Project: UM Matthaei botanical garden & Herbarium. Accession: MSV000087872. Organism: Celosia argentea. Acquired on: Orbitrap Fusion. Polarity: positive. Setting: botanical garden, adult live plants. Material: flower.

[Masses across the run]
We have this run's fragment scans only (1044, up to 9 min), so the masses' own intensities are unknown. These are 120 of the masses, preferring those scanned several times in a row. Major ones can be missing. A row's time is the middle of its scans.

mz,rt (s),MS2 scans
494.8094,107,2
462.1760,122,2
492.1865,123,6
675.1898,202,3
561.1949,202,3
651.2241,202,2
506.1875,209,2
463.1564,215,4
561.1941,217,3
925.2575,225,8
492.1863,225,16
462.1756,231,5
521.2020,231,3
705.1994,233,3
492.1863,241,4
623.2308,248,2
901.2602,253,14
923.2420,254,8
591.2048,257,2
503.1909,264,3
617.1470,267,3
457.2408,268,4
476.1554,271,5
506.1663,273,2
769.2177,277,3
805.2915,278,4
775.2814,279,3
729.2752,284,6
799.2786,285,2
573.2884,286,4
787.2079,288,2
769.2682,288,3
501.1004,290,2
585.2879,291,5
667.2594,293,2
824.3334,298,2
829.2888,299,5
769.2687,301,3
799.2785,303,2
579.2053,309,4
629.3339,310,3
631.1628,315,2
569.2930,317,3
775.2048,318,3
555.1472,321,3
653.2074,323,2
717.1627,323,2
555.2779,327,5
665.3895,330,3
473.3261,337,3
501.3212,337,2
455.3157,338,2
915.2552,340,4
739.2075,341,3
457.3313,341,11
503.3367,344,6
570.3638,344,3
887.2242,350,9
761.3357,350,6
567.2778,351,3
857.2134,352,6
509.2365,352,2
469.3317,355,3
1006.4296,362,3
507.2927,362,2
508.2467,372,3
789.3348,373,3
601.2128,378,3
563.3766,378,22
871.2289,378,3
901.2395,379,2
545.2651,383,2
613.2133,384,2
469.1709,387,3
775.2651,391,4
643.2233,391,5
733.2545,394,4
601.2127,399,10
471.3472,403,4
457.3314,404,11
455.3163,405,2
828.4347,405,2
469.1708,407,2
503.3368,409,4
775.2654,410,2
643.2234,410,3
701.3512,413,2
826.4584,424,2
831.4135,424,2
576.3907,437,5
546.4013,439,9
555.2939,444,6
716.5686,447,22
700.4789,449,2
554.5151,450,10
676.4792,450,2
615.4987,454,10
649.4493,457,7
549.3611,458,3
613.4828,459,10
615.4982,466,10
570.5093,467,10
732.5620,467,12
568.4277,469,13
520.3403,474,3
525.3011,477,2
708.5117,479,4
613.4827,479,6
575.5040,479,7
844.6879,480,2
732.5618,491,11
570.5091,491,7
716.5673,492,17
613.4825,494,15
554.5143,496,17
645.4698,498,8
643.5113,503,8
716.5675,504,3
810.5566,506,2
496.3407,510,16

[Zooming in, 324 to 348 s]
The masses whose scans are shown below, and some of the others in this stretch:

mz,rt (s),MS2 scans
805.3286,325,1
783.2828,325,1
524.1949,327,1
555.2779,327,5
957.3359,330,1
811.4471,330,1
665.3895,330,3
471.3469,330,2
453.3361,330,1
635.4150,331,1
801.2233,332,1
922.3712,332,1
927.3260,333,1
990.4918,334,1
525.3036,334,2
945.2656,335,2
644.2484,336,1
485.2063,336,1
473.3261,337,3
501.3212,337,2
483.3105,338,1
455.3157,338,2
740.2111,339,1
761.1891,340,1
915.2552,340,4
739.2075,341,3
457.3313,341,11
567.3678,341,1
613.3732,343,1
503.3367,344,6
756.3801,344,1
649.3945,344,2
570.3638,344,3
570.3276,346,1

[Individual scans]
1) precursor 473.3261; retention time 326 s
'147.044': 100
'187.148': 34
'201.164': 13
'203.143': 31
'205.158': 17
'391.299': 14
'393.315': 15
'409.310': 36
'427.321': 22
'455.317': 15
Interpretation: The ion is C29H45O5+. Possibly formed in the source.
Peaks:
455.317 = C29H43O4+ (loss of H2O)
427.321 = C28H43O3+ (loss of CH2O2)
409.310 = C28H41O2+ (loss of CH2O2 + H2O)
393.315 = C28H41O+ (loss of CH4O4)
391.299 = C28H39O+
203.143 = C14H19O+
201.164 = C15H21+
187.148 = C14H19+
147.044 = C9H7O2+

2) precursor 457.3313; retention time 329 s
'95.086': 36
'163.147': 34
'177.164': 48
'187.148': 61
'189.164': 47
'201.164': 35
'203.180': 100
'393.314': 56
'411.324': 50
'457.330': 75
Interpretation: Level 3: related to the [M+H]+ ion of Maslinic acid, CC1(C)CCC2(C(=O)O)CCC3(C)C(=CCC4C5(C)CC(O)C(O)C(C)(C)C5CCC43C)C2C1, with -CH4 (-16.0313 Da). (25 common, 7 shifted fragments) So [M+H]+ of C29H44O4. The link is tentative.
Peaks:
457.330 = C29H45O4+ precursor
393.314 = C28H41O+ (loss of CH2O2 + H2O)
203.180 = C15H23+
201.164 = C15H21+
189.164 = C14H21+
187.148 = C14H19+
177.164 = C13H21+
163.147 = C12H19+
95.086 = C7H11+

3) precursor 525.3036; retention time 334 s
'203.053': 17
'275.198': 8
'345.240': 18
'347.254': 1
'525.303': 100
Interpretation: Ion C26H46NaO9+, likely [M+Na]+ of C26H46O9; structure open. Class: Prenol lipids.
Peaks:
525.303 = C26H46NaO9+ precursor
345.240 = C20H34NaO3+
275.198 = C16H28NaO2+
203.053 = C6H12NaO6+

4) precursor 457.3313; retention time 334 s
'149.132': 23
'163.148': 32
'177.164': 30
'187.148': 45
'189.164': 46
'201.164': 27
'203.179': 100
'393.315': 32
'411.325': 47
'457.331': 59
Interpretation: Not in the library, but it fragments like Maslinic acid (CC1(C)CCC2(C(=O)O)CCC3(C)C(=CCC4C5(C)CC(O)C(O)C(C)(C)C5CCC43C)C2C1) offset by -16.0313 = -CH4. 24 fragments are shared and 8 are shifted. Ion C29H45O4+, neutral C29H44O4. Treat the relationship as a lead only.
Peaks:
457.331 = C29H45O4+ precursor
411.325 = C28H43O2+ (loss of CH2O2)
393.315 = C28H41O+ (loss of CH2O2 + H2O)
203.179 = C15H23+
201.164 = C15H21+
189.164 = C14H21+
187.148 = C14H19+
177.164 = C13H21+
163.148 = C12H19+
149.132 = C11H17+

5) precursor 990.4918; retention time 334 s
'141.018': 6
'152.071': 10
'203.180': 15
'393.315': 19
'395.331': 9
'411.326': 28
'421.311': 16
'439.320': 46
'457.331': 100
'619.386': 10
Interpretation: Ion C47H76NO21+, likely [M+NH4]+ of C47H72O21; structure open.
Peaks:
619.386 = C35H55O9+
457.331 = C29H45O4+
439.320 = C29H43O3+
421.311 = C29H41O2+
411.326 = C28H43O2+
395.331 = C28H43O+
393.315 = C28H41O+
203.180 = C15H23+
152.071 = C8H10NO2+
141.018 = C6H5O4+

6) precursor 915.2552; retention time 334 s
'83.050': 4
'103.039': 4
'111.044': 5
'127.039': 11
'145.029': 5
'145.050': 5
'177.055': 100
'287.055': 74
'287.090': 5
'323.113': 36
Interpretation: The ion is C43H47O22+.
Peaks:
323.113 = C16H19O7+
287.055 = C15H11O6+
177.055 = C10H9O3+
145.050 = C6H9O4+
145.029 = C9H5O2+
127.039 = C6H7O3+
111.044 = C6H7O2+
103.039 = C4H7O3+
83.050 = C5H7O+

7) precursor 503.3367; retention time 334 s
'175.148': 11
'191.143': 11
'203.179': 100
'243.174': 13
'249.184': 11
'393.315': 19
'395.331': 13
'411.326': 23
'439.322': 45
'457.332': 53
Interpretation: The ion is C30H47O6+.
Peaks:
457.332 = C29H45O4+ (loss of CH2O2)
439.322 = C29H43O3+ (loss of CH2O2 + H2O)
411.326 = C28H43O2+ (loss of C2H4O4)
395.331 = C28H43O+
393.315 = C28H41O+
249.184 = C16H25O2+
243.174 = C17H23O+
203.179 = C15H23+
191.143 = C13H19O+
175.148 = C13H19+

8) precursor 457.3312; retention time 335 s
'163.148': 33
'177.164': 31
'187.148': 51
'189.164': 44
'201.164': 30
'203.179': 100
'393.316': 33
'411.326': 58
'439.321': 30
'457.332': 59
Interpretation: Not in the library, but it fragments like Maslinic acid (CC1(C)CCC2(C(=O)O)CCC3(C)C(=CCC4C5(C)CC(O)C(O)C(C)(C)C5CCC43C)C2C1) offset by -16.0313 = -CH4. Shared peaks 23, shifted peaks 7. So [M+H]+ of C29H44O4. The formula is firmer than the structure.
Peaks:
457.332 = C29H45O4+ precursor
439.321 = C29H43O3+ (loss of H2O)
411.326 = C28H43O2+ (loss of CH2O2)
393.316 = C28H41O+ (loss of CH2O2 + H2O)
203.179 = C15H23+
201.164 = C15H21+
189.164 = C14H21+
187.148 = C14H19+
177.164 = C13H21+
163.148 = C12H19+

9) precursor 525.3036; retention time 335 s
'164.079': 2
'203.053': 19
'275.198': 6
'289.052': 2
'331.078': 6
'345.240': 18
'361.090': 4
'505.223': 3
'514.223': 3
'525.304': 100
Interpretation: Ion C26H46NaO9+, likely [M+Na]+ of C26H46O9; structure open. Class: Prenol lipids.
Peaks:
525.304 = C26H46NaO9+ precursor
345.240 = C20H34NaO3+
275.198 = C16H28NaO2+
203.053 = C6H12NaO6+

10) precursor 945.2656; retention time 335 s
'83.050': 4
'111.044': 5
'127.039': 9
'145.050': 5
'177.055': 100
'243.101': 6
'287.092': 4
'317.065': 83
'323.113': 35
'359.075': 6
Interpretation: The ion is C44H49O23+. Class: Flavonoids.
Peaks:
323.113 = C16H19O7+
317.065 = C16H13O7+
287.092 = C16H15O5+
243.101 = C15H15O3+
177.055 = C10H9O3+
145.050 = C6H9O4+
127.039 = C6H7O3+
111.044 = C6H7O2+
83.050 = C5H7O+

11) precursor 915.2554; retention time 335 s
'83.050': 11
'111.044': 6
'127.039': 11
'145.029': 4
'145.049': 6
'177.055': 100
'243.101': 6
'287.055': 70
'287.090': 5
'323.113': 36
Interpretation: The ion is C43H47O22+.
Peaks:
323.113 = C16H19O7+
287.055 = C15H11O6+
243.101 = C15H15O3+
177.055 = C10H9O3+
145.049 = C6H9O4+
145.029 = C9H5O2+
127.039 = C6H7O3+
111.044 = C6H7O2+
83.050 = C5H7O+

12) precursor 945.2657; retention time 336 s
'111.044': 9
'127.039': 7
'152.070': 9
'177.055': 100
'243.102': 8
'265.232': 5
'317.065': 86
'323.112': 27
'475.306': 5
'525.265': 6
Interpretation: Ion C44H49O23+, likely [M+H]+ of C44H48O23; structure open. Class: Flavonoids.
Peaks:
525.265 = C34H37O5+
323.112 = C16H19O7+
317.065 = C16H13O7+
243.102 = C15H15O3+
177.055 = C10H9O3+
127.039 = C6H7O3+
111.044 = C6H7O2+

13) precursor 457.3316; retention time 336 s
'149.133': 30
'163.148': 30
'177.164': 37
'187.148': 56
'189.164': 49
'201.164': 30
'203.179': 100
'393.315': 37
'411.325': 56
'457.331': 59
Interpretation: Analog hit: Maslinic acid | CC1(C)CCC2(C(=O)O)CCC3(C)C(=CCC4C5(C)CC(O)C(O)C(C)(C)C5CCC43C)C2C1 | [M+H]+ | delta -16.0313 | -CH4. 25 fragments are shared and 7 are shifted. That gives C29H44O4 ([M+H]+). The formula is firmer than the structure.
Peaks:
457.331 = C29H45O4+ precursor
411.325 = C28H43O2+ (loss of CH2O2)
393.315 = C28H41O+ (loss of CH2O2 + H2O)
203.179 = C15H23+
201.164 = C15H21+
189.164 = C14H21+
187.148 = C14H19+
177.164 = C13H21+
163.148 = C12H19+
149.133 = C11H17+

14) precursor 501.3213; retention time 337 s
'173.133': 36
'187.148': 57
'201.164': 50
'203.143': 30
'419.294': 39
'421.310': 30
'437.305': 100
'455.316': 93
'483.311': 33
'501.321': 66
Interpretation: The ion is C30H45O6+.
Peaks:
501.321 = C30H45O6+ precursor
483.311 = C30H43O5+ (loss of H2O)
455.316 = C29H43O4+ (loss of CH2O2)
437.305 = C29H41O3+ (loss of CH2O2 + H2O)
421.310 = C29H41O2+ (loss of CH4O4)
419.294 = C29H39O2+
203.143 = C14H19O+
201.164 = C15H21+
187.148 = C14H19+
173.133 = C13H17+

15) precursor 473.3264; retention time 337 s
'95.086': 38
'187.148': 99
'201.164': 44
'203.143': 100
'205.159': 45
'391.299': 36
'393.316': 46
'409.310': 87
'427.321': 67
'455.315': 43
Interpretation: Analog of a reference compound (C=C(C)C1CCC2(C(=O)O)CCC3(C)C(CCC4C5(C)CCC(=O)C(C)(C)C5C(O)CC43C)C12); mass difference +1.9793, +O -CH2. (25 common, 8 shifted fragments) So [M+H]+ of C29H44O5. The link is tentative.
Peaks:
455.315 = C29H43O4+ (loss of H2O)
409.310 = C28H41O2+ (loss of CH2O2 + H2O)
391.299 = C28H39O+
205.159 = C14H21O+
203.143 = C14H19O+
201.164 = C15H21+
187.148 = C14H19+
95.086 = C7H11+

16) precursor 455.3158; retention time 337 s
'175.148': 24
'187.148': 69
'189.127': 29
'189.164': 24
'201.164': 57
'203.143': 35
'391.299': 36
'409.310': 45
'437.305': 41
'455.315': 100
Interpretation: Comes out with scan 15, and the two masses fit one molecule, C29H44O5, as [M+H]+ there and [M+H-H2O]+ here. So this ion is probably C29H43O4+.
Peaks:
455.315 = C29H43O4+ precursor
437.305 = C29H41O3+ (loss of H2O)
409.310 = C28H41O2+ (loss of CH2O2)
391.299 = C28H39O+ (loss of CH2O2 + H2O)
203.143 = C14H19O+
201.164 = C15H21+
189.164 = C14H21+
189.127 = C13H17O+
187.148 = C14H19+
175.148 = C13H19+

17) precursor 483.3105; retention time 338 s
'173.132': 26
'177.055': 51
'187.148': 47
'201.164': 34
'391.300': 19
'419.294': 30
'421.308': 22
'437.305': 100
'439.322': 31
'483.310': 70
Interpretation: The ion is C30H43O5+.
Peaks:
483.310 = C30H43O5+ precursor
439.322 = C29H43O3+ (loss of CO2)
437.305 = C29H41O3+ (loss of CH2O2)
419.294 = C29H39O2+ (loss of CH2O2 + H2O)
391.300 = C28H39O+ (loss of C2H4O4)
201.164 = C15H21+
187.148 = C14H19+
177.055 = C10H9O3+
173.132 = C13H17+

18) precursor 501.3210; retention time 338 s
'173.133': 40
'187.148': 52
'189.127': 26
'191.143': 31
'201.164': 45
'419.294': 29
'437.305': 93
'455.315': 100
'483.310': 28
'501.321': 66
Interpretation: The ion is C30H45O6+.
Peaks:
501.321 = C30H45O6+ precursor
483.310 = C30H43O5+ (loss of H2O)
455.315 = C29H43O4+ (loss of CH2O2)
437.305 = C29H41O3+ (loss of CH2O2 + H2O)
419.294 = C29H39O2+
201.164 = C15H21+
191.143 = C13H19O+
189.127 = C13H17O+
187.148 = C14H19+
173.133 = C13H17+

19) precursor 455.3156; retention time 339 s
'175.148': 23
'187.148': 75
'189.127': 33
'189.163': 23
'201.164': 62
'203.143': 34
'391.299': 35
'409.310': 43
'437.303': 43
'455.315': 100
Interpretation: Elutes with scan 15, and the two masses fit one molecule, C29H44O5, as [M+H]+ there and [M+H-H2O]+ here. The ion is then C29H43O4+.
Peaks:
455.315 = C29H43O4+ precursor
409.310 = C28H41O2+ (loss of CH2O2)
391.299 = C28H39O+ (loss of CH2O2 + H2O)
203.143 = C14H19O+
201.164 = C15H21+
189.163 = C14H21+
189.127 = C13H17O+
187.148 = C14H19+
175.148 = C13H19+

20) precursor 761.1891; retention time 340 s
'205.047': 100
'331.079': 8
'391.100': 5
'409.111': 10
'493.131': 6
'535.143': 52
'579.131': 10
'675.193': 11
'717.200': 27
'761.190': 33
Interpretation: Ion formula probably C33H38NaO19+.
Peaks:
761.190 = C33H38NaO19+ precursor
717.200 = C32H38NaO17+ (loss of CO2)
675.193 = C32H35O16+ (loss of CH3NaO3)
579.131 = C24H28NaO15+
535.143 = C23H28NaO13+
493.131 = C21H26NaO12+
409.111 = C17H22NaO10+
391.100 = C17H20NaO9+
331.079 = C15H16NaO7+
205.047 = C9H10NaO4+

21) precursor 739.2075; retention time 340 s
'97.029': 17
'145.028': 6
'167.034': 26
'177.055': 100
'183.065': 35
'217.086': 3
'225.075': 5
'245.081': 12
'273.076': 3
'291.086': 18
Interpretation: Ion formula probably C33H39O19+. A better scan would help confirm this.
Peaks:
291.086 = C15H15O6+
245.081 = C14H13O4+
225.075 = C11H13O5+
183.065 = C9H11O4+
177.055 = C10H9O3+
167.034 = C8H7O4+
145.028 = C9H5O2+
97.029 = C5H5O2+

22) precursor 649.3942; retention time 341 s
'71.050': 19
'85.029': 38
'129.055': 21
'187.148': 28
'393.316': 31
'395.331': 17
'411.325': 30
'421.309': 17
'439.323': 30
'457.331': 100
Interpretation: The ion is C36H57O10+.
Peaks:
457.331 = C29H45O4+
421.309 = C29H41O2+
411.325 = C28H43O2+
395.331 = C28H43O+
393.316 = C28H41O+
187.148 = C14H19+
129.055 = C6H9O3+
85.029 = C4H5O2+
71.050 = C4H7O+

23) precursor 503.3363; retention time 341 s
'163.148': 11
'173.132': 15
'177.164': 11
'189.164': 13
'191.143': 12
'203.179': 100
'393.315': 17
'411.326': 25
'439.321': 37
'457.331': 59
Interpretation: The ion is C30H47O6+.
Peaks:
457.331 = C29H45O4+ (loss of CH2O2)
439.321 = C29H43O3+ (loss of CH2O2 + H2O)
411.326 = C28H43O2+ (loss of C2H4O4)
393.315 = C28H41O+
203.179 = C15H23+
191.143 = C13H19O+
189.164 = C14H21+
177.164 = C13H21+
173.132 = C13H17+
163.148 = C12H19+

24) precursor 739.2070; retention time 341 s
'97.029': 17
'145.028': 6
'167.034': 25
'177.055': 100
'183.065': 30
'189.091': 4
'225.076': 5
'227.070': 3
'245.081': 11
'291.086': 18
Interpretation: Ion formula probably C33H39O19+. A better scan would help confirm this.
Peaks:
291.086 = C15H15O6+
245.081 = C14H13O4+
225.076 = C11H13O5+
183.065 = C9H11O4+
177.055 = C10H9O3+
167.034 = C8H7O4+
145.028 = C9H5O2+
97.029 = C5H5O2+

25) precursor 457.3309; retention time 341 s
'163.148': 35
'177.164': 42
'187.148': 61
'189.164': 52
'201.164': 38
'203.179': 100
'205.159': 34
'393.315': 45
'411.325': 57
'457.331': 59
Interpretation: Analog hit: Maslinic acid | CC1(C)CCC2(C(=O)O)CCC3(C)C(=CCC4C5(C)CC(O)C(O)C(C)(C)C5CCC43C)C2C1 | [M+H]+ | delta -16.0313 | -CH4. 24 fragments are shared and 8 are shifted. Formula C29H44O4, [M+H]+. Treat the relationship as a lead only.
Peaks:
457.331 = C29H45O4+ precursor
411.325 = C28H43O2+ (loss of CH2O2)
393.315 = C28H41O+ (loss of CH2O2 + H2O)
205.159 = C14H21O+
203.179 = C15H23+
201.164 = C15H21+
189.164 = C14H21+
187.148 = C14H19+
177.164 = C13H21+
163.148 = C12H19+

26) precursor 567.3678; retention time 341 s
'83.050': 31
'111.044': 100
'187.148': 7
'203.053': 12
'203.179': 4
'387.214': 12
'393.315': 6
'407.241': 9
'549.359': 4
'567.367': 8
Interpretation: Ion formula probably C35H51O6+.
Peaks:
567.367 = C35H51O6+ precursor
393.315 = C28H41O+
203.179 = C15H23+
187.148 = C14H19+
111.044 = C6H7O2+
83.050 = C5H7O+

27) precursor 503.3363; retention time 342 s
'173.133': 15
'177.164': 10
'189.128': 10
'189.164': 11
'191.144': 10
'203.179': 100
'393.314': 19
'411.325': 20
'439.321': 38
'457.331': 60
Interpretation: Likely Medicagenic acid, CC1(C)CCC2(C(=O)O)CCC3(C)C(=CCC4C5(C)CC(O)C(O)C(C)(C(=O)O)C5CCC43C)C2C1 or a close isomer (C30H46O6, [M+H]+).
Peaks:
457.331 = C29H45O4+ (loss of CH2O2)
439.321 = C29H43O3+ (loss of CH2O2 + H2O)
411.325 = C28H43O2+ (loss of C2H4O4)
393.314 = C28H41O+
203.179 = C15H23+
191.144 = C13H19O+
189.164 = C14H21+
189.128 = C13H17O+
177.164 = C13H21+
173.133 = C13H17+
Ranked candidates for C30H46O6 [M+H]+:
Medicagenic acid, CC1(C)CCC2(C(=O)O)CCC3(C)C(=CCC4C5(C)CC(O)C(O)C(C)(C(=O)O)C5CCC43C)C2C1, p=0.42
other, p=0.58

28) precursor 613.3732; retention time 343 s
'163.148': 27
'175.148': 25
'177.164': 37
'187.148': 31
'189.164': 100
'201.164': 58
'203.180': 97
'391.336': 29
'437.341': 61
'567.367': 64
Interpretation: Tentatively CC1(C)CCC2(C(=O)O)CCC3(C)C(=CCC4C5(C)CCC(OC6OC(C(=O)O)C(O)C(O)C6O)C(C)(CO)C5CCC43C)C2C1 or a related isomer (C36H56O10, [M+H-2H2O]+). Class: Prenol lipids.
Peaks:
567.367 = C35H51O6+ (loss of CH2O2)
437.341 = C30H45O2+
391.336 = C29H43+
203.180 = C15H23+
201.164 = C15H21+
189.164 = C14H21+
187.148 = C14H19+
177.164 = C13H21+
175.148 = C13H19+
163.148 = C12H19+

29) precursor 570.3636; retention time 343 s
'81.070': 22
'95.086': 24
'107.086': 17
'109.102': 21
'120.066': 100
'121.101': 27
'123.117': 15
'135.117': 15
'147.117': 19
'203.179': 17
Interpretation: Ranked ion formulas (unconfirmed): C30H52NO9+, score 0.68. Assuming C30H52NO9+: peaks explained: 203.179 C15H23+, 147.117 C11H15+, 135.117 C10H15+, 123.117 C9H15+, 121.101 C9H13+, 120.066 C4H10NO3+, 109.102 C8H13+, 107.086 C8H11+, 95.086 C7H11+, 81.070 C6H9+.

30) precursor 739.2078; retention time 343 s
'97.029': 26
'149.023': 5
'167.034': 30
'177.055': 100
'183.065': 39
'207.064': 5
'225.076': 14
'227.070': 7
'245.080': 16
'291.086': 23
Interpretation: Ion formula probably C33H39O19+. A better scan would help confirm this.
Peaks:
291.086 = C15H15O6+
245.080 = C14H13O4+
227.070 = C14H11O3+
225.076 = C11H13O5+
207.064 = C11H11O4+
183.065 = C9H11O4+
177.055 = C10H9O3+
167.034 = C8H7O4+
149.023 = C8H5O3+
97.029 = C5H5O2+

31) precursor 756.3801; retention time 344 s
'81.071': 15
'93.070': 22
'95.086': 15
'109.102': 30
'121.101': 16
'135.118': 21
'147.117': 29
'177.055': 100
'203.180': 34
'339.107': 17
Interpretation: Ion C37H58NO15+, likely [M+NH4]+ of C37H54O15; structure open. Another ion of the same compound would help confirm this.
Peaks:
339.107 = C16H19O8+
203.180 = C15H23+
177.055 = C10H9O3+
147.117 = C11H15+
135.118 = C10H15+
121.101 = C9H13+
109.102 = C8H13+
95.086 = C7H11+
93.070 = C7H9+
81.071 = C6H9+

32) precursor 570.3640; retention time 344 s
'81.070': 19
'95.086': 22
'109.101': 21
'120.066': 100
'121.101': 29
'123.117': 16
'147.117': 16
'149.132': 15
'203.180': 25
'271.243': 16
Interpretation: Ion formula probably C30H52NO9+. Another ion of the same compound would help confirm this.
Peaks:
271.243 = C20H31+
203.180 = C15H23+
149.132 = C11H17+
147.117 = C11H15+
123.117 = C9H15+
121.101 = C9H13+
120.066 = C4H10NO3+
109.101 = C8H13+
95.086 = C7H11+
81.070 = C6H9+

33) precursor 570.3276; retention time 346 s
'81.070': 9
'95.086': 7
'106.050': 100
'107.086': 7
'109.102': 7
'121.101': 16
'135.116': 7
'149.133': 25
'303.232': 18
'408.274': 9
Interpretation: Ion C29H48NO10+, likely [M+H]+ of C29H47NO10; structure open.
Peaks:
408.274 = C23H38NO5+
303.232 = C20H31O2+
149.133 = C11H17+
135.116 = C10H15+
121.101 = C9H13+
109.102 = C8H13+
107.086 = C8H11+
106.050 = C3H8NO3+
95.086 = C7H11+
81.070 = C6H9+

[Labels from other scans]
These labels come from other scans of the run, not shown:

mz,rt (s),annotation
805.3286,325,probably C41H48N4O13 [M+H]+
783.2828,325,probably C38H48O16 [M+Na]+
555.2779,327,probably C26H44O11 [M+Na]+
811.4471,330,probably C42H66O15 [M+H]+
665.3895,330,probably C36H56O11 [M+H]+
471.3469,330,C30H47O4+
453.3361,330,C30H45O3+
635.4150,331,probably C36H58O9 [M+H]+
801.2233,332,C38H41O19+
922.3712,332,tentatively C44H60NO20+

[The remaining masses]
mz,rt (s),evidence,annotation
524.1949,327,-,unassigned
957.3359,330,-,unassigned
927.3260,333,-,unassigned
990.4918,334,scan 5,probably C47H72O21 [M+NH4]+
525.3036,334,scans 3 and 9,probably C26H46O9 [M+Na]+
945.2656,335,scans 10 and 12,probably C44H48O23 [M+H]+
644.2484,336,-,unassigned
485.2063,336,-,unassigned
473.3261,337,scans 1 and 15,probably C29H44O5 [M+H]+
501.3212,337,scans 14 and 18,C30H45O6+
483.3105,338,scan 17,C30H43O5+
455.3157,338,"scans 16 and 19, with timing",probably [M+H-H2O]+ of the molecule that gives 473.3261 (C29H44O5)
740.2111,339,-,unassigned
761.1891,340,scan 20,tentatively C33H38NaO19+
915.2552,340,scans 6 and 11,C43H47O22+
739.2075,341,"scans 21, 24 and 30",tentatively C33H39O19+
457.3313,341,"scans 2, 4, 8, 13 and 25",probably C29H44O4 [M+H]+
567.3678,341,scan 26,tentatively C35H51O6+
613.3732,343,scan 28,"tentatively CC1(C)CCC2(C(=O)O)CCC3(C)C(=CCC4C5(C)CCC(OC6OC(C(=O)O)C(O)C(O)C6O)C(C)(CO)C5CCC43C)C2C1 or an isomer, C36H56O10 [M+H-2H2O]+"
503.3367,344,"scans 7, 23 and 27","likely Medicagenic acid or an isomer, C30H46O6 [M+H]+"
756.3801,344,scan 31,probably C37H54O15 [M+NH4]+
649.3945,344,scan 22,C36H57O10+
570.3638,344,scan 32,tentatively C30H52NO9+
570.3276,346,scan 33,probably C29H47NO10 [M+H]+

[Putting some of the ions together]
- At 337 s, 2 masses probably come from one molecule, C29H44O5: 473.3261 [M+H]+ and 455.3157 [M+H-H2O]+.